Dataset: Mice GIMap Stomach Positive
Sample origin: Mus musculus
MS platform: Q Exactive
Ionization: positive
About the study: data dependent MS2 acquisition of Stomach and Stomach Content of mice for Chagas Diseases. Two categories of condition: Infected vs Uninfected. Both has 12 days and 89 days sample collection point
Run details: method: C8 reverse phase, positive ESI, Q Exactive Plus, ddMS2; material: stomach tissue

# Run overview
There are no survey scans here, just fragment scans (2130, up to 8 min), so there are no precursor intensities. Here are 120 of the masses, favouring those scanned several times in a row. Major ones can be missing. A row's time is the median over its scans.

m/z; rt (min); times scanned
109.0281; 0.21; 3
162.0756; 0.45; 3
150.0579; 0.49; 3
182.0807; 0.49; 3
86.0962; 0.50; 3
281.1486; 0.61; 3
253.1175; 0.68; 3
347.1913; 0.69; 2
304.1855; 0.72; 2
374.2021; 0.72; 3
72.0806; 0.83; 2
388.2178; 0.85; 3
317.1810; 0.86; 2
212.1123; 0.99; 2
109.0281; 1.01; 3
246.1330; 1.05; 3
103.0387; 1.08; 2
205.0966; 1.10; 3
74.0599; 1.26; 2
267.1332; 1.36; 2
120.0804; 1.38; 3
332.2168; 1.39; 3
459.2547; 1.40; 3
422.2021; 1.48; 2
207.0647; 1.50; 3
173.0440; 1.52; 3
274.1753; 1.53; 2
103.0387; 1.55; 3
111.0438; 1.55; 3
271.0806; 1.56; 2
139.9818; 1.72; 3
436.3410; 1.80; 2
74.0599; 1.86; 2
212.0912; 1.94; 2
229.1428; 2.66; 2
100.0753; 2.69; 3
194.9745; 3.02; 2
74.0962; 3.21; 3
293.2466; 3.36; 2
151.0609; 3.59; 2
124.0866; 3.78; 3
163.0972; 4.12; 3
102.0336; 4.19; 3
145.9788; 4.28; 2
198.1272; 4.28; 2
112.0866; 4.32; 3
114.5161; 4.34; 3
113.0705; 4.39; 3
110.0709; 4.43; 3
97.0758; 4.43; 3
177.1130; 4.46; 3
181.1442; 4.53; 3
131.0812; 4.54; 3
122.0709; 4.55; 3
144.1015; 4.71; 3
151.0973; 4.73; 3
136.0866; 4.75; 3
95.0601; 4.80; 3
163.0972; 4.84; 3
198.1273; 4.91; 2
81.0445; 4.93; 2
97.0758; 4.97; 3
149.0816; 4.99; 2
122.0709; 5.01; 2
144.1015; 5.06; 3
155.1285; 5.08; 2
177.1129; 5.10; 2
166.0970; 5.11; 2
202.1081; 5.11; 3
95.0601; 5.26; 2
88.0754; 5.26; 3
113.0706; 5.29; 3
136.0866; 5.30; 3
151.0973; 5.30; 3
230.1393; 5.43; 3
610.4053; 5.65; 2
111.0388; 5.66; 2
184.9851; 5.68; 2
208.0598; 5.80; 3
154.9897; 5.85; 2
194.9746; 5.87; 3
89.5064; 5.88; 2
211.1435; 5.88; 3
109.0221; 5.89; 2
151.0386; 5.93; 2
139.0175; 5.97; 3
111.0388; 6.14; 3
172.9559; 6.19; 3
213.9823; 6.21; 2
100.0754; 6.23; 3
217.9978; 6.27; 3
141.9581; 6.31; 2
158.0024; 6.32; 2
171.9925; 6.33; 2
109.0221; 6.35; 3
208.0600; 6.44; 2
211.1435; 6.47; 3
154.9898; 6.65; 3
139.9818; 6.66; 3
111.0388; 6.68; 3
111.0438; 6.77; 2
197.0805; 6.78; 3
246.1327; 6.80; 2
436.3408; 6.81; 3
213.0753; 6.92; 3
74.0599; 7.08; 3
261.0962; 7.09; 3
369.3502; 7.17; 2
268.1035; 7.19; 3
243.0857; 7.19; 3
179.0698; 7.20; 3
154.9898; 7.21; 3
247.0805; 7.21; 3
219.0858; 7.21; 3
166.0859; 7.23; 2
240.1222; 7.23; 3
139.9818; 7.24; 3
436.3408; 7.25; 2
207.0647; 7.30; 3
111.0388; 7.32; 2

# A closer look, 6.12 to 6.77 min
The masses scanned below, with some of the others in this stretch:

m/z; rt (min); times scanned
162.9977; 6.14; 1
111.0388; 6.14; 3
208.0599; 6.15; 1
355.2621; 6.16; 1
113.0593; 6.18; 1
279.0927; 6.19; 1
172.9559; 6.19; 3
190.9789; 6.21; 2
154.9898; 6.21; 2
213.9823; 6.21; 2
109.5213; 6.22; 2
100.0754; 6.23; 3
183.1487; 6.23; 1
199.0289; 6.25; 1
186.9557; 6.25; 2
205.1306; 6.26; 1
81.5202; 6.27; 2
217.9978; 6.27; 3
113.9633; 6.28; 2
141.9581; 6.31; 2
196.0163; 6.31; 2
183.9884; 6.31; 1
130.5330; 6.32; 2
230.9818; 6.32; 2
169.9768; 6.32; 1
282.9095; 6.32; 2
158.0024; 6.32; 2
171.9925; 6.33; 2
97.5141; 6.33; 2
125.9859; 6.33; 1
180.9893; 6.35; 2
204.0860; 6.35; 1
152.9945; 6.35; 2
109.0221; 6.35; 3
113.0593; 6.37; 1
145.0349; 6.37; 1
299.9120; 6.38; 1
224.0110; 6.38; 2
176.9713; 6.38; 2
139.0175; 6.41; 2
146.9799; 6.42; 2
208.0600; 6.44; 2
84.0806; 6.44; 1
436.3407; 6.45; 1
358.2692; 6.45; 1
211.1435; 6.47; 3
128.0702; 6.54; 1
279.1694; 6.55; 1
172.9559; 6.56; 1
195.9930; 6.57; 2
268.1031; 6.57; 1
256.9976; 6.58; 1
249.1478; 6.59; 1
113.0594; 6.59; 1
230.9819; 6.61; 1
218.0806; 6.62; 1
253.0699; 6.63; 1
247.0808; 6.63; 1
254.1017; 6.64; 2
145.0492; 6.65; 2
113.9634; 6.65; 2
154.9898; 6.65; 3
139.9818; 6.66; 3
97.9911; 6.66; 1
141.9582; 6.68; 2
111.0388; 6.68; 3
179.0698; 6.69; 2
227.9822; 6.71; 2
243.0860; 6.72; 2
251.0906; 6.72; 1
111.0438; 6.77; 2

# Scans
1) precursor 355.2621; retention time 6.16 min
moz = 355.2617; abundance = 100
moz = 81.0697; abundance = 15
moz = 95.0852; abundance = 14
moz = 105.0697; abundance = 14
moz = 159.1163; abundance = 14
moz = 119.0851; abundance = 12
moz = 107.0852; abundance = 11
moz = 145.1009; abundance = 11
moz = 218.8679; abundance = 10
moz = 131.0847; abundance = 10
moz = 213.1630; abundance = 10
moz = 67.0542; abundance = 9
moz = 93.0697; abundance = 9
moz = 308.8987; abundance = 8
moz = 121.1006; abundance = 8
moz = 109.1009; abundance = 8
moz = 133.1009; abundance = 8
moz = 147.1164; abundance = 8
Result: Formula only (level 4): ion C24H35O2+; adduct uncertain.
Annotated peaks: 67.0542 = C5H7+ | 81.0697 = C6H9+ | 93.0697 = C7H9+ | 95.0852 = C7H11+ | 105.0697 = C8H9+ | 107.0852 = C8H11+ | 109.1009 = C8H13+ | 119.0851 = C9H11+ | 121.1006 = C9H13+ | 131.0847 = C10H11+ | 133.1009 = C10H13+ | 145.1009 = C11H13+ | 147.1164 = C11H15+ | 159.1163 = C12H15+ | 213.1630 = C16H21+ | 355.2617 = precursor

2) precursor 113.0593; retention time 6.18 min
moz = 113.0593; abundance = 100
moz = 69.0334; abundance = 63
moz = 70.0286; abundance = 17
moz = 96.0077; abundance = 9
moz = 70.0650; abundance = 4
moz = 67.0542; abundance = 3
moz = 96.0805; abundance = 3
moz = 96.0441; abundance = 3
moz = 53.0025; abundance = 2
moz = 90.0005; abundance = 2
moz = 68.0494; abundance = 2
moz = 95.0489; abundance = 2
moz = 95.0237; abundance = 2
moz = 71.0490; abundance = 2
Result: Ion formula C6H9O2+; adduct and structure open.
Chance of each structure for C6H10O3 [M+H-H2O]+: (Hydroxyethyl)methacrylate, C=C(C)C(=O)OCCO 49% | something else 51%
Annotated peaks: 67.0542 = C5H7+ (CH2O2 lost) | 69.0334 = C4H5O+ (C2H4O lost) | 113.0593 = precursor

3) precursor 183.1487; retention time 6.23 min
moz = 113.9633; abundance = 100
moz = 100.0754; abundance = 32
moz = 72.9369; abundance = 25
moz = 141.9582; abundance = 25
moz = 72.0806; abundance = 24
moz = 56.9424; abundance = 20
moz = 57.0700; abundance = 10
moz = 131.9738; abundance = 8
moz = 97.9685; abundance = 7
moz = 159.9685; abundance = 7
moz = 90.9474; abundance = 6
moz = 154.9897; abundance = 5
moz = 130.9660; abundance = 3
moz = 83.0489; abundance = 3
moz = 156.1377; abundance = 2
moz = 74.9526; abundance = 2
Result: Reads as inorganic or metal-containing ion.

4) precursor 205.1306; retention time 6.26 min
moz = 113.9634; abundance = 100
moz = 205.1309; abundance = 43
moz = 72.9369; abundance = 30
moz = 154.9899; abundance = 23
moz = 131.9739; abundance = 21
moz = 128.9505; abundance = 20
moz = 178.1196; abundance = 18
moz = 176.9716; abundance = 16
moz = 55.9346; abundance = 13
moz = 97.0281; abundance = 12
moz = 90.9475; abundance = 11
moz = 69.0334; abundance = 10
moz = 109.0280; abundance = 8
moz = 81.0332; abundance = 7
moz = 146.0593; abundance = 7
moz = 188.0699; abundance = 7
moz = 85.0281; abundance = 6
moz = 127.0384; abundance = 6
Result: Precursor loses HCN to 178.1196. Fragments with one fitting formula: 81.0332 C5H5O+, 69.0334 C4H5O+.

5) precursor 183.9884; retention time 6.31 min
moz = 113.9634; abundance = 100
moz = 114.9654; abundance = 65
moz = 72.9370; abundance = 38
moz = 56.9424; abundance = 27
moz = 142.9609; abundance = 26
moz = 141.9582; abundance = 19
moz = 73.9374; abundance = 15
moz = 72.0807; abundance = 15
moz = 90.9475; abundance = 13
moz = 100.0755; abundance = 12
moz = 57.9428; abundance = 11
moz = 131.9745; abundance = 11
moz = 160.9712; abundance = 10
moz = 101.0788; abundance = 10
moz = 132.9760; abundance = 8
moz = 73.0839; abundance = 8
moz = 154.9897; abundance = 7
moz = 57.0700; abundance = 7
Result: Reads as inorganic or metal-containing ion.

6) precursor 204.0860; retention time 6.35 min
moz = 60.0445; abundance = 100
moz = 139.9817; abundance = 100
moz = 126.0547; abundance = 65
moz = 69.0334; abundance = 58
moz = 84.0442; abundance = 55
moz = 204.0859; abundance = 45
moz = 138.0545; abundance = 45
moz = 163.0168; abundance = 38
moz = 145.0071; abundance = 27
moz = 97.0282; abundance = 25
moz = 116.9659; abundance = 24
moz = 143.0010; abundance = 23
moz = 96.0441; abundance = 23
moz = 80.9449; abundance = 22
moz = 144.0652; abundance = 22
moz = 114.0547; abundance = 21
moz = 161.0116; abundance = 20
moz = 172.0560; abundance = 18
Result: Ion formula C8H14NO5+; adduct and structure open.
Chance of each structure: N-Acetyl-glucopyranosylamine, CC(=O)NC1OC(CO)C(O)C(O)C1O as [M+H-H2O]+ 18% | N-acetylglucosamine, CC(=O)NC1C(O)OC(CO)C(O)C1O as [M+H-H2O]+ 6% | CC(=O)NC1C(O)C2COC(O2)C1O as [M+H]+ 6% | something else 70%
Annotated peaks: 60.0445 = C2H6NO+ | 69.0334 = C4H5O+ | 84.0442 = C4H6NO+ | 96.0441 = C5H6NO+ | 97.0282 = C5H5O2+ | 114.0547 = C5H8NO2+ (C3H6O3 lost) | 126.0547 = C6H8NO2+ (C2H6O3 lost) | 138.0545 = C7H8NO2+ | 144.0652 = C6H10NO3+ (C2H4O2 lost) | 204.0859 = precursor

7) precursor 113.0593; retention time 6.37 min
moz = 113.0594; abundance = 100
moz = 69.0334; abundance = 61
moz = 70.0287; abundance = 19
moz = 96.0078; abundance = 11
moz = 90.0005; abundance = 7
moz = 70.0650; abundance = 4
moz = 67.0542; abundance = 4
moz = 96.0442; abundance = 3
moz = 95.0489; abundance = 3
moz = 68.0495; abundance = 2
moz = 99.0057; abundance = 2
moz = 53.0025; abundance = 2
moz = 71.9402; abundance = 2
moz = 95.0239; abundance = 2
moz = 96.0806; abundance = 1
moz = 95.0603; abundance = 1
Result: Ion formula C6H9O2+; adduct and structure open.
Chance of each structure for C6H10O3 [M+H-H2O]+: (Hydroxyethyl)methacrylate, C=C(C)C(=O)OCCO 49% | something else 51%
Annotated peaks: 67.0542 = C5H7+ (CH2O2 lost) | 69.0334 = C4H5O+ (C2H4O lost) | 95.0489 = C6H7O+ (H2O lost) | 113.0594 = precursor

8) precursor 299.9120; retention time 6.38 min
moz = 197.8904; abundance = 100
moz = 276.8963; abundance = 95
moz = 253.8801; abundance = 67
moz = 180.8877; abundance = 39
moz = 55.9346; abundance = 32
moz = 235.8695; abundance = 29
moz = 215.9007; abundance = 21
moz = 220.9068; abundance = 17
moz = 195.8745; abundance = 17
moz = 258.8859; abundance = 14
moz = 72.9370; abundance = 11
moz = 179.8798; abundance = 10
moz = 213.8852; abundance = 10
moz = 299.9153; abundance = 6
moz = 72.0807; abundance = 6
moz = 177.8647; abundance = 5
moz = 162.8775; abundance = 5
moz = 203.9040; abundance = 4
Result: Reads as inorganic or metal-containing ion.

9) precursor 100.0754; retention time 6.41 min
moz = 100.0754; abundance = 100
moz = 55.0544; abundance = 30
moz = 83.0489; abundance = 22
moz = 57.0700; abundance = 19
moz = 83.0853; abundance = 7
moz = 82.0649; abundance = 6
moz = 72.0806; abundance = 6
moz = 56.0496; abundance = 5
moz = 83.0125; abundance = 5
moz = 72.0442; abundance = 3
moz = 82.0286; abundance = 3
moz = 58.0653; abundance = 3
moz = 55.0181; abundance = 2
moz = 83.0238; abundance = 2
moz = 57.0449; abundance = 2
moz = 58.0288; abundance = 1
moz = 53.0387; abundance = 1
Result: Ion formula C5H10NO+; adduct and structure open.
Annotated peaks: 55.0181 = C3H3O+ (C2H7N lost) | 55.0544 = C4H7+ (CH3NO lost) | 56.0496 = C3H6N+ (C2H4O lost) | 57.0700 = C4H9+ (HNCO lost) | 58.0653 = C3H8N+ (C2H2O lost) | 72.0442 = C3H6NO+ (C2H4 lost) | 72.0806 = C4H10N+ (CO lost) | 82.0649 = C5H8N+ (H2O lost) | 83.0489 = C5H7O+ (NH3 lost) | 100.0754 = precursor

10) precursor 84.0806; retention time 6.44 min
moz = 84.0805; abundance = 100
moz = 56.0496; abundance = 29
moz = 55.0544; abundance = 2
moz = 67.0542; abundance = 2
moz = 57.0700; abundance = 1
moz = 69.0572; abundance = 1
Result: Ion formula C5H10N+; adduct and structure open.
Annotated peaks: 55.0544 = C4H7+ (CH3N lost) | 56.0496 = C3H6N+ (C2H4 lost) | 67.0542 = C5H7+ (NH3 lost) | 84.0805 = precursor

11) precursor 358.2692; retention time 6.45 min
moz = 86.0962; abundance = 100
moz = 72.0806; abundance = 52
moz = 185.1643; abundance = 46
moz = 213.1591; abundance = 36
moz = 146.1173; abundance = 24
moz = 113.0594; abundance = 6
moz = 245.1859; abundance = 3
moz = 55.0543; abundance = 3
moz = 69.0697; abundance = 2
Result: Ion C18H36N3O4+, likely [M+H]+ of C18H35N3O4; structure open.
Annotated peaks: 72.0806 = C4H10N+ | 86.0962 = C5H12N+ | 113.0594 = C6H9O2+ | 146.1173 = C7H16NO2+ | 185.1643 = C10H21N2O+ | 213.1591 = C11H21N2O2+

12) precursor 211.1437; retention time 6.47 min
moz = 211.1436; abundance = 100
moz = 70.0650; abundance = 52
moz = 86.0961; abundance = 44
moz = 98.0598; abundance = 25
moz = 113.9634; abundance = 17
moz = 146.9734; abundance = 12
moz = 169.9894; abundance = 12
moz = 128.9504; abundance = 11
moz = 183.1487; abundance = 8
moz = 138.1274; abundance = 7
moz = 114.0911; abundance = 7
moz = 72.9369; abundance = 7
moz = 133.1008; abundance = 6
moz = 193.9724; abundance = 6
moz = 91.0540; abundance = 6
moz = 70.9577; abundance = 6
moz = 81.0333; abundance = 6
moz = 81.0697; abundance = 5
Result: Ion formula C11H19N2O2+; adduct and structure open.
Chance of each structure for C11H18N2O2 [M+H]+: Cyclo(proline-leucine), CC(C)CC1NC(=O)C2CCCN2C1=O 11% | something else 89%
Annotated peaks: 70.0650 = C4H8N+ | 81.0333 = C5H5O+ | 81.0697 = C6H9+ | 86.0961 = C5H12N+ | 91.0540 = C7H7+ | 98.0598 = C5H8NO+ | 114.0911 = C6H12NO+ (C5H7NO lost) | 133.1008 = C10H13+ (CH6N2O2 lost) | 138.1274 = C9H16N+ (C2H3NO2 lost) | 183.1487 = C10H19N2O+ (CO lost) | 211.1436 = precursor

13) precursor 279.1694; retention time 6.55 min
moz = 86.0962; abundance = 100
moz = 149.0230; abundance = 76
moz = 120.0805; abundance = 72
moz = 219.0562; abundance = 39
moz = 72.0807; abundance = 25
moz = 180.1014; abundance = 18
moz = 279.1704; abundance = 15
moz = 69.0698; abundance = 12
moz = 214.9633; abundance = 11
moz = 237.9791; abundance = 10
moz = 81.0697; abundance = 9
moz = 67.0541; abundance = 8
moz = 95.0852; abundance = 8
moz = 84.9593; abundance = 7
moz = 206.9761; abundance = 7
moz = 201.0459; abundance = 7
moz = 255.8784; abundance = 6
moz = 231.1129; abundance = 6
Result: Best ion formula, uncertain: C15H23N2O3+. This spectrum alone may not be enough to confirm it.
Chance of each structure for C15H22N2O3 [M+H]+: H-Ile-Phe, CCC(C)C(N)C(=O)NC(Cc1ccccc1)C(=O)O 13% | H-Leu-Phe-OH, CC(C)CC(N)C(=O)NC(Cc1ccccc1)C(=O)O 3% | something else 84%
Annotated peaks: 67.0541 = C5H7+ | 69.0698 = C5H9+ | 72.0807 = C4H10N+ | 81.0697 = C6H9+ | 86.0962 = C5H12N+ | 95.0852 = C7H11+ | 120.0805 = C8H10N+ | 149.0230 = C8H5O3+ | 180.1014 = C10H14NO2+ (C5H9NO lost) | 231.1129 = C13H15N2O2+ | 279.1704 = precursor

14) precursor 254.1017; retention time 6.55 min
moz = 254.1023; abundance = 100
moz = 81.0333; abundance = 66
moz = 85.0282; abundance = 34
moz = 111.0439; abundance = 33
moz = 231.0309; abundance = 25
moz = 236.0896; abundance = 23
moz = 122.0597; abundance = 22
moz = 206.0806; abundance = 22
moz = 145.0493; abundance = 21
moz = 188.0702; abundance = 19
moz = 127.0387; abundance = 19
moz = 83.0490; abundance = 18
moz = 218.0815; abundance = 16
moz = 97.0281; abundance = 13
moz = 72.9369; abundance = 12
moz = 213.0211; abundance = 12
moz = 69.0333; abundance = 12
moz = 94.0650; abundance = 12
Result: Ion formula C12H16NO5+; adduct and structure open.
Chance of each structure: O=C(CNc1ccc(O)cc1)C(O)C(O)C(O)CO as [M+H-H2O]+ (in silico) 7% | O=Cc1ccc2n1CC1(CC(O)C(O)CO1)OC2 as [M+H]+ 5% | something else 88%
Annotated peaks: 69.0333 = C4H5O+ | 81.0333 = C5H5O+ | 83.0490 = C5H7O+ | 85.0282 = C4H5O2+ | 94.0650 = C6H8N+ | 97.0281 = C5H5O2+ | 111.0439 = C6H7O2+ | 122.0597 = C7H8NO+ | 127.0387 = C6H7O3+ | 145.0493 = C6H9O4+ | 188.0702 = C11H10NO2+ | 206.0806 = C11H12NO3+ (CH4O2 lost) | 218.0815 = C12H12NO3+ (2 H2O lost) | 254.1023 = precursor

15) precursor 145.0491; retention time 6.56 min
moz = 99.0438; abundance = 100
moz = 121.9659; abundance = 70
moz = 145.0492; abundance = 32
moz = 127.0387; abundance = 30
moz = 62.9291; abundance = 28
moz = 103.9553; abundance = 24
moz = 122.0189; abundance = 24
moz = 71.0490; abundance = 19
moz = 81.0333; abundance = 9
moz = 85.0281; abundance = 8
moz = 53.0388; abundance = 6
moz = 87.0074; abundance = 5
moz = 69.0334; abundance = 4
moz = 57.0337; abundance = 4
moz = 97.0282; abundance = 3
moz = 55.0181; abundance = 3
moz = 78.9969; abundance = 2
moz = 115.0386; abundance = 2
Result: Ion formula C6H9O4+; adduct and structure open.
Annotated peaks: 53.0388 = C4H5+ (C2H4O4 lost) | 71.0490 = C4H7O+ (C2H2O3 lost) | 81.0333 = C5H5O+ (CH2O2 + H2O lost) | 85.0281 = C4H5O2+ (C2H4O2 lost) | 87.0074 = C3H3O3+ (C3H6O lost) | 99.0438 = C5H7O2+ (CH2O2 lost) | 127.0387 = C6H7O3+ (H2O lost) | 145.0492 = precursor

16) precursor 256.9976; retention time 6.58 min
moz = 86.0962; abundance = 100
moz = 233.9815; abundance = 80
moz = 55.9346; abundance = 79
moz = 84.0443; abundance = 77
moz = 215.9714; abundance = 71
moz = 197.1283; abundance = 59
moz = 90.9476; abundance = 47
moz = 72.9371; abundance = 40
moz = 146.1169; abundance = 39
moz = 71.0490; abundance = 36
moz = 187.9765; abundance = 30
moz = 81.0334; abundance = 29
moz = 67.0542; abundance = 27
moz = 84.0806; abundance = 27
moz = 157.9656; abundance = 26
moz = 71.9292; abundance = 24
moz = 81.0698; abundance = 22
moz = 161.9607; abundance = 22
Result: Fragments with one fitting formula: 81.0334 C5H5O+, 71.0490 C4H7O+.

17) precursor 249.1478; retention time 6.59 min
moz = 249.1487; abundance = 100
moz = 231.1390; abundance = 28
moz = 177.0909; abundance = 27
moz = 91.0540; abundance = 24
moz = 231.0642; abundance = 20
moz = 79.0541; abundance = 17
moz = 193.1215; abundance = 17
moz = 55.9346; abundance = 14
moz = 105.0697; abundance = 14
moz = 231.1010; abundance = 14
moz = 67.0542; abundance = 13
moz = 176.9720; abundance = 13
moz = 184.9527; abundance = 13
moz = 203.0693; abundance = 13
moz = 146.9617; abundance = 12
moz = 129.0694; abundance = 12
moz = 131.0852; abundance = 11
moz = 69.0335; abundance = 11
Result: Ion formula C15H21O3+; adduct and structure open.
Annotated peaks: 67.0542 = C5H7+ | 69.0335 = C4H5O+ | 79.0541 = C6H7+ | 91.0540 = C7H7+ | 105.0697 = C8H9+ | 129.0694 = C10H9+ | 131.0852 = C10H11+ | 177.0909 = C11H13O2+ (C4H8O lost) | 193.1215 = C12H17O2+ (C3H4O lost) | 249.1487 = precursor

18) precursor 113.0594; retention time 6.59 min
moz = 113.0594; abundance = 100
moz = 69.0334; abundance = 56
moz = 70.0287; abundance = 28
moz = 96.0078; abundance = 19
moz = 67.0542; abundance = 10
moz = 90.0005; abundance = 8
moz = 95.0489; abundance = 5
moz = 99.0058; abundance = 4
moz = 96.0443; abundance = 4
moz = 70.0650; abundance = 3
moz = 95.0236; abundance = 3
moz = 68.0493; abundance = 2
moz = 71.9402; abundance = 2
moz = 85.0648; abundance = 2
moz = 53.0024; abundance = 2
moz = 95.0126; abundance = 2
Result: Ion formula C6H9O2+; adduct and structure open.
Chance of each structure for C6H10O3 [M+H-H2O]+: (Hydroxyethyl)methacrylate, C=C(C)C(=O)OCCO 49% | something else 51%
Annotated peaks: 67.0542 = C5H7+ (CH2O2 lost) | 69.0334 = C4H5O+ (C2H4O lost) | 95.0489 = C6H7O+ (H2O lost) | 113.0594 = precursor

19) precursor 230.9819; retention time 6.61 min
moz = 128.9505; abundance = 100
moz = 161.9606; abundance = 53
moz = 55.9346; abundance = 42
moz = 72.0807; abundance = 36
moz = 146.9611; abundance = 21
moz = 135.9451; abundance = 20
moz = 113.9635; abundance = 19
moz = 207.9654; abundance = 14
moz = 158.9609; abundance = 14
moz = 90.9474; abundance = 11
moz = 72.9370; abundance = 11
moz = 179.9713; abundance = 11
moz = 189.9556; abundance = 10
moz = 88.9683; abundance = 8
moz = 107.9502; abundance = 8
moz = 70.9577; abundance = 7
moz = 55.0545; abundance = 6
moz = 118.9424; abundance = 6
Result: Reads as inorganic or metal-containing ion.

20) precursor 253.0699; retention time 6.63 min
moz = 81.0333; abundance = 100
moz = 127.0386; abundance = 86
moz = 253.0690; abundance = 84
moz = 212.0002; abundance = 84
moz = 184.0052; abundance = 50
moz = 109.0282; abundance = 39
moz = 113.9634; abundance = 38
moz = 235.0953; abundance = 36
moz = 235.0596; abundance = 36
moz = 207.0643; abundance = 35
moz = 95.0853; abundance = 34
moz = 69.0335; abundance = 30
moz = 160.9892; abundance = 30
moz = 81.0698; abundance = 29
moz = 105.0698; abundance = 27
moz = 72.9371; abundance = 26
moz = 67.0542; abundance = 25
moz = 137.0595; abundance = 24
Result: Ion formula C12H13O6+; adduct and structure open.
Annotated peaks: 67.0542 = C5H7+ | 69.0335 = C4H5O+ | 81.0333 = C5H5O+ | 81.0698 = C6H9+ | 105.0698 = C8H9+ | 109.0282 = C6H5O2+ | 127.0386 = C6H7O3+ | 137.0595 = C8H9O2+ | 207.0643 = C11H11O4+ (CH2O2 lost) | 235.0596 = C12H11O5+ (H2O lost) | 253.0690 = precursor

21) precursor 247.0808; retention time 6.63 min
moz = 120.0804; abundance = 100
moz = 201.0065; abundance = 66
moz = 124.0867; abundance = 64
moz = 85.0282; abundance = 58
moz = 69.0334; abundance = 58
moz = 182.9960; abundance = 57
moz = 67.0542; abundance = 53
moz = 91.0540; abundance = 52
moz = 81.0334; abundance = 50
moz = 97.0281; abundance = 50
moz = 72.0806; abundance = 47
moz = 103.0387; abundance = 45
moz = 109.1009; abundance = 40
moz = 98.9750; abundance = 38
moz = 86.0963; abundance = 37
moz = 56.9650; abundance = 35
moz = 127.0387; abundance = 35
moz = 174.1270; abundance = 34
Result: Precursor loses C6H10O5 to 85.0282. Fragments with one fitting formula: 127.0387 C6H7O3+, 124.0867 C6H10N3+, 120.0804 C8H10N+, 103.0387 C4H7O3+, 97.0281 C5H5O2+, 85.0282 C4H5O2+, 81.0334 C5H5O+, 72.0806 C4H10N+, 69.0334 C4H5O+, 67.0542 C5H7+.

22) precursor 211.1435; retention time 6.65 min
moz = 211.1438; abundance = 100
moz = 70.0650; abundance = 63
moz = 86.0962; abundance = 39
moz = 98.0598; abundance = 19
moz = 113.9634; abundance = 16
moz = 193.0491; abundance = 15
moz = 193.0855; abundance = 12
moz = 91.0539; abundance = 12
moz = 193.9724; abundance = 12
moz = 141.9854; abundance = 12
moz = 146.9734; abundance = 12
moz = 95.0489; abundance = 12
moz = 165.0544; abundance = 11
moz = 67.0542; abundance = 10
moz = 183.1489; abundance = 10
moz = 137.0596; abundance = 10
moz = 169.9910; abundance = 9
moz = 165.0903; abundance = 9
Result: Ion formula C11H19N2O2+; adduct and structure open.
Chance of each structure for C11H18N2O2 [M+H]+: Cyclo(proline-leucine), CC(C)CC1NC(=O)C2CCCN2C1=O 26% | something else 74%
Annotated peaks: 67.0542 = C5H7+ | 70.0650 = C4H8N+ | 86.0962 = C5H12N+ | 91.0539 = C7H7+ | 95.0489 = C6H7O+ | 98.0598 = C5H8NO+ | 137.0596 = C8H9O2+ (C3H10N2 lost) | 165.0903 = C10H13O2+ (CH6N2 lost) | 183.1489 = C10H19N2O+ (CO lost) | 211.1438 = precursor

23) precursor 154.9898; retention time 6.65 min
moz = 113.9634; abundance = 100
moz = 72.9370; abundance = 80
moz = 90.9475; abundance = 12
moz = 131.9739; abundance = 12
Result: Reads as inorganic or metal-containing ion.

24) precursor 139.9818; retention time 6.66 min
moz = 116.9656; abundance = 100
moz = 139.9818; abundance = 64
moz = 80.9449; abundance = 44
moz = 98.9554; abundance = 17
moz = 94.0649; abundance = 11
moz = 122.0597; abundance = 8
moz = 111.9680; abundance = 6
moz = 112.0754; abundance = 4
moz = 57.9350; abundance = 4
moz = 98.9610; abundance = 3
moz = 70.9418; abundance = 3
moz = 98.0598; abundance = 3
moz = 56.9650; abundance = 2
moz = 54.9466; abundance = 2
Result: Reads as inorganic or metal-containing ion.

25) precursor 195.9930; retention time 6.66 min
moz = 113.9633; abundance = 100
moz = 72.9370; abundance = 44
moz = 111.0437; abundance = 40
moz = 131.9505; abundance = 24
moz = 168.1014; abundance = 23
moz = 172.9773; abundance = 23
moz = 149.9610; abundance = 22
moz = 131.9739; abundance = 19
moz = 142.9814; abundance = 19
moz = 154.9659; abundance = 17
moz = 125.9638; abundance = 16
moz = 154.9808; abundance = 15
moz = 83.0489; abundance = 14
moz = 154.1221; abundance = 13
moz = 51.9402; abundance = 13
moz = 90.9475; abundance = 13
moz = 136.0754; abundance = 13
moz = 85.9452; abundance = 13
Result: Reads as inorganic or metal-containing ion.

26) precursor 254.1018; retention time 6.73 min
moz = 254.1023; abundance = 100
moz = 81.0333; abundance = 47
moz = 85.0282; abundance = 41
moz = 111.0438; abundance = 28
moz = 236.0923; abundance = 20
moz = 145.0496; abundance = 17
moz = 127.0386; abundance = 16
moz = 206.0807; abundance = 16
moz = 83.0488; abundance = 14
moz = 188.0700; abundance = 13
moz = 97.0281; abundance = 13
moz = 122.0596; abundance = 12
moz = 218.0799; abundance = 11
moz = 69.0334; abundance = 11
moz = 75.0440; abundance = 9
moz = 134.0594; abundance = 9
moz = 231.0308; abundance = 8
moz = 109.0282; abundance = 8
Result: Ion formula C12H16NO5+; adduct and structure open.
Annotated peaks: 69.0334 = C4H5O+ | 75.0440 = C3H7O2+ | 81.0333 = C5H5O+ | 83.0488 = C5H7O+ | 85.0282 = C4H5O2+ | 97.0281 = C5H5O2+ | 109.0282 = C6H5O2+ | 111.0438 = C6H7O2+ | 122.0596 = C7H8NO+ | 127.0386 = C6H7O3+ | 134.0594 = C8H8NO+ | 145.0496 = C6H9O4+ | 188.0700 = C11H10NO2+ | 206.0807 = C11H12NO3+ (CH4O2 lost) | 218.0799 = C12H12NO3+ (2 H2O lost) | 254.1023 = precursor

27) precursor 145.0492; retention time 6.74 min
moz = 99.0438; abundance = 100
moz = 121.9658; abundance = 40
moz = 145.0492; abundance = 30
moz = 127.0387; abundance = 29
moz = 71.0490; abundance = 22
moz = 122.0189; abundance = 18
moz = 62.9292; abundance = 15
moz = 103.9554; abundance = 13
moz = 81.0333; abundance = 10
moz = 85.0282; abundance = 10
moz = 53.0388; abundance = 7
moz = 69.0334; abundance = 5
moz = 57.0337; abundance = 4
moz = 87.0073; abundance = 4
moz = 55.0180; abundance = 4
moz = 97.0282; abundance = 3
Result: Ion formula C6H9O4+; adduct and structure open.
Annotated peaks: 53.0388 = C4H5+ (C2H4O4 lost) | 57.0337 = C3H5O+ (C3H4O3 lost) | 69.0334 = C4H5O+ (C2H4O3 lost) | 71.0490 = C4H7O+ (C2H2O3 lost) | 81.0333 = C5H5O+ (CH2O2 + H2O lost) | 85.0282 = C4H5O2+ (C2H4O2 lost) | 87.0073 = C3H3O3+ (C3H6O lost) | 99.0438 = C5H7O2+ (CH2O2 lost) | 127.0387 = C6H7O3+ (H2O lost) | 145.0492 = precursor

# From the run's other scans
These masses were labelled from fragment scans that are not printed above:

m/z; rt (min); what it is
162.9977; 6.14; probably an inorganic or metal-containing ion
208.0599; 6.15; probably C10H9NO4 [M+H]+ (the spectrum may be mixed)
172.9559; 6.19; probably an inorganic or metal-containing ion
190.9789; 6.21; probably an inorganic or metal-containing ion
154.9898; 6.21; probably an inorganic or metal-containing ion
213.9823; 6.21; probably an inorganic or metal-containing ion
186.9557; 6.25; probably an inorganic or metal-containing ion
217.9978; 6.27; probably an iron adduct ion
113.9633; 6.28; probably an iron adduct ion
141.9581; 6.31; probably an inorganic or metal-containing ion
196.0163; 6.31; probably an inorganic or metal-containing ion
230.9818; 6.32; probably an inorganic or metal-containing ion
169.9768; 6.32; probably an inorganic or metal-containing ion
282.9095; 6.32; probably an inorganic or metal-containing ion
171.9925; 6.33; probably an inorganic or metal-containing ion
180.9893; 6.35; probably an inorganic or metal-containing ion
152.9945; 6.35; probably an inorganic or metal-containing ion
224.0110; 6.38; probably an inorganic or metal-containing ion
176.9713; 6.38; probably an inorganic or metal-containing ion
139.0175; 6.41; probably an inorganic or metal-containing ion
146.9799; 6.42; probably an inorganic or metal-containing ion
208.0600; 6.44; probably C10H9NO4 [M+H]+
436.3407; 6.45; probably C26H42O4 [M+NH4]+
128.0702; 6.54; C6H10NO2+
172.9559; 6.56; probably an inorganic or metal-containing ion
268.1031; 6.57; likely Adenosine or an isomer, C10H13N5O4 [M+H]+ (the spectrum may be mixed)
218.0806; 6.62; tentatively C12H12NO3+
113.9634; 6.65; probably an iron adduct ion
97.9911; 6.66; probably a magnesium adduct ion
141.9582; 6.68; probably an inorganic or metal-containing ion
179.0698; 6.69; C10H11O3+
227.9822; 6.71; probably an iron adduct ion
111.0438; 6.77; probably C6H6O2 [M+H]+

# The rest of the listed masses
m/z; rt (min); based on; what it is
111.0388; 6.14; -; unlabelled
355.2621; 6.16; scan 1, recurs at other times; C24H35O2+ (perhaps background, or a peak's tail)
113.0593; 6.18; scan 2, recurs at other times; C6H9O2+ (perhaps background, or a peak's tail)
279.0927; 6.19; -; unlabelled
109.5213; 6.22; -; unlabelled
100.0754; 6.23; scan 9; C5H10NO+
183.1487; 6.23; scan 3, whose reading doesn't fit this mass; unlabelled
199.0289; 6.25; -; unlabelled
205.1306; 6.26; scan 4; unlabelled
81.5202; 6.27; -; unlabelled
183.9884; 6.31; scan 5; probably an inorganic or metal-containing ion
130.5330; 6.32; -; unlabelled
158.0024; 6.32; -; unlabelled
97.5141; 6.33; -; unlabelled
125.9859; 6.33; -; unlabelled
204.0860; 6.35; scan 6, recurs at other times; C8H14NO5+ (perhaps background, or a peak's tail)
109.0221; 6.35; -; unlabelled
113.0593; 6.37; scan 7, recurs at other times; C6H9O2+ (perhaps background, or a peak's tail)
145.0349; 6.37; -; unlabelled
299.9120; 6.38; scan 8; probably an inorganic or metal-containing ion
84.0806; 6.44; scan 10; C5H10N+
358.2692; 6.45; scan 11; probably C18H35N3O4 [M+H]+
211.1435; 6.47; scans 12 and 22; C11H19N2O2+
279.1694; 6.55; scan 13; tentatively C15H23N2O3+
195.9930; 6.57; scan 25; probably an inorganic or metal-containing ion
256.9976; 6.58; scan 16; unlabelled
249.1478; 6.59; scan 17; C15H21O3+
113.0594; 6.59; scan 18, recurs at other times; C6H9O2+ (perhaps background, or a peak's tail)
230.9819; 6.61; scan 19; probably an inorganic or metal-containing ion
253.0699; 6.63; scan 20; C12H13O6+
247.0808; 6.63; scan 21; unlabelled
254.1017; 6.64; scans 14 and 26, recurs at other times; C12H16NO5+ (perhaps background, or a peak's tail)
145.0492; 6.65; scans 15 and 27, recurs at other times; C6H9O4+ (perhaps background, or a peak's tail)
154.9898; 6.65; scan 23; probably an inorganic or metal-containing ion
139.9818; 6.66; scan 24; probably an inorganic or metal-containing ion
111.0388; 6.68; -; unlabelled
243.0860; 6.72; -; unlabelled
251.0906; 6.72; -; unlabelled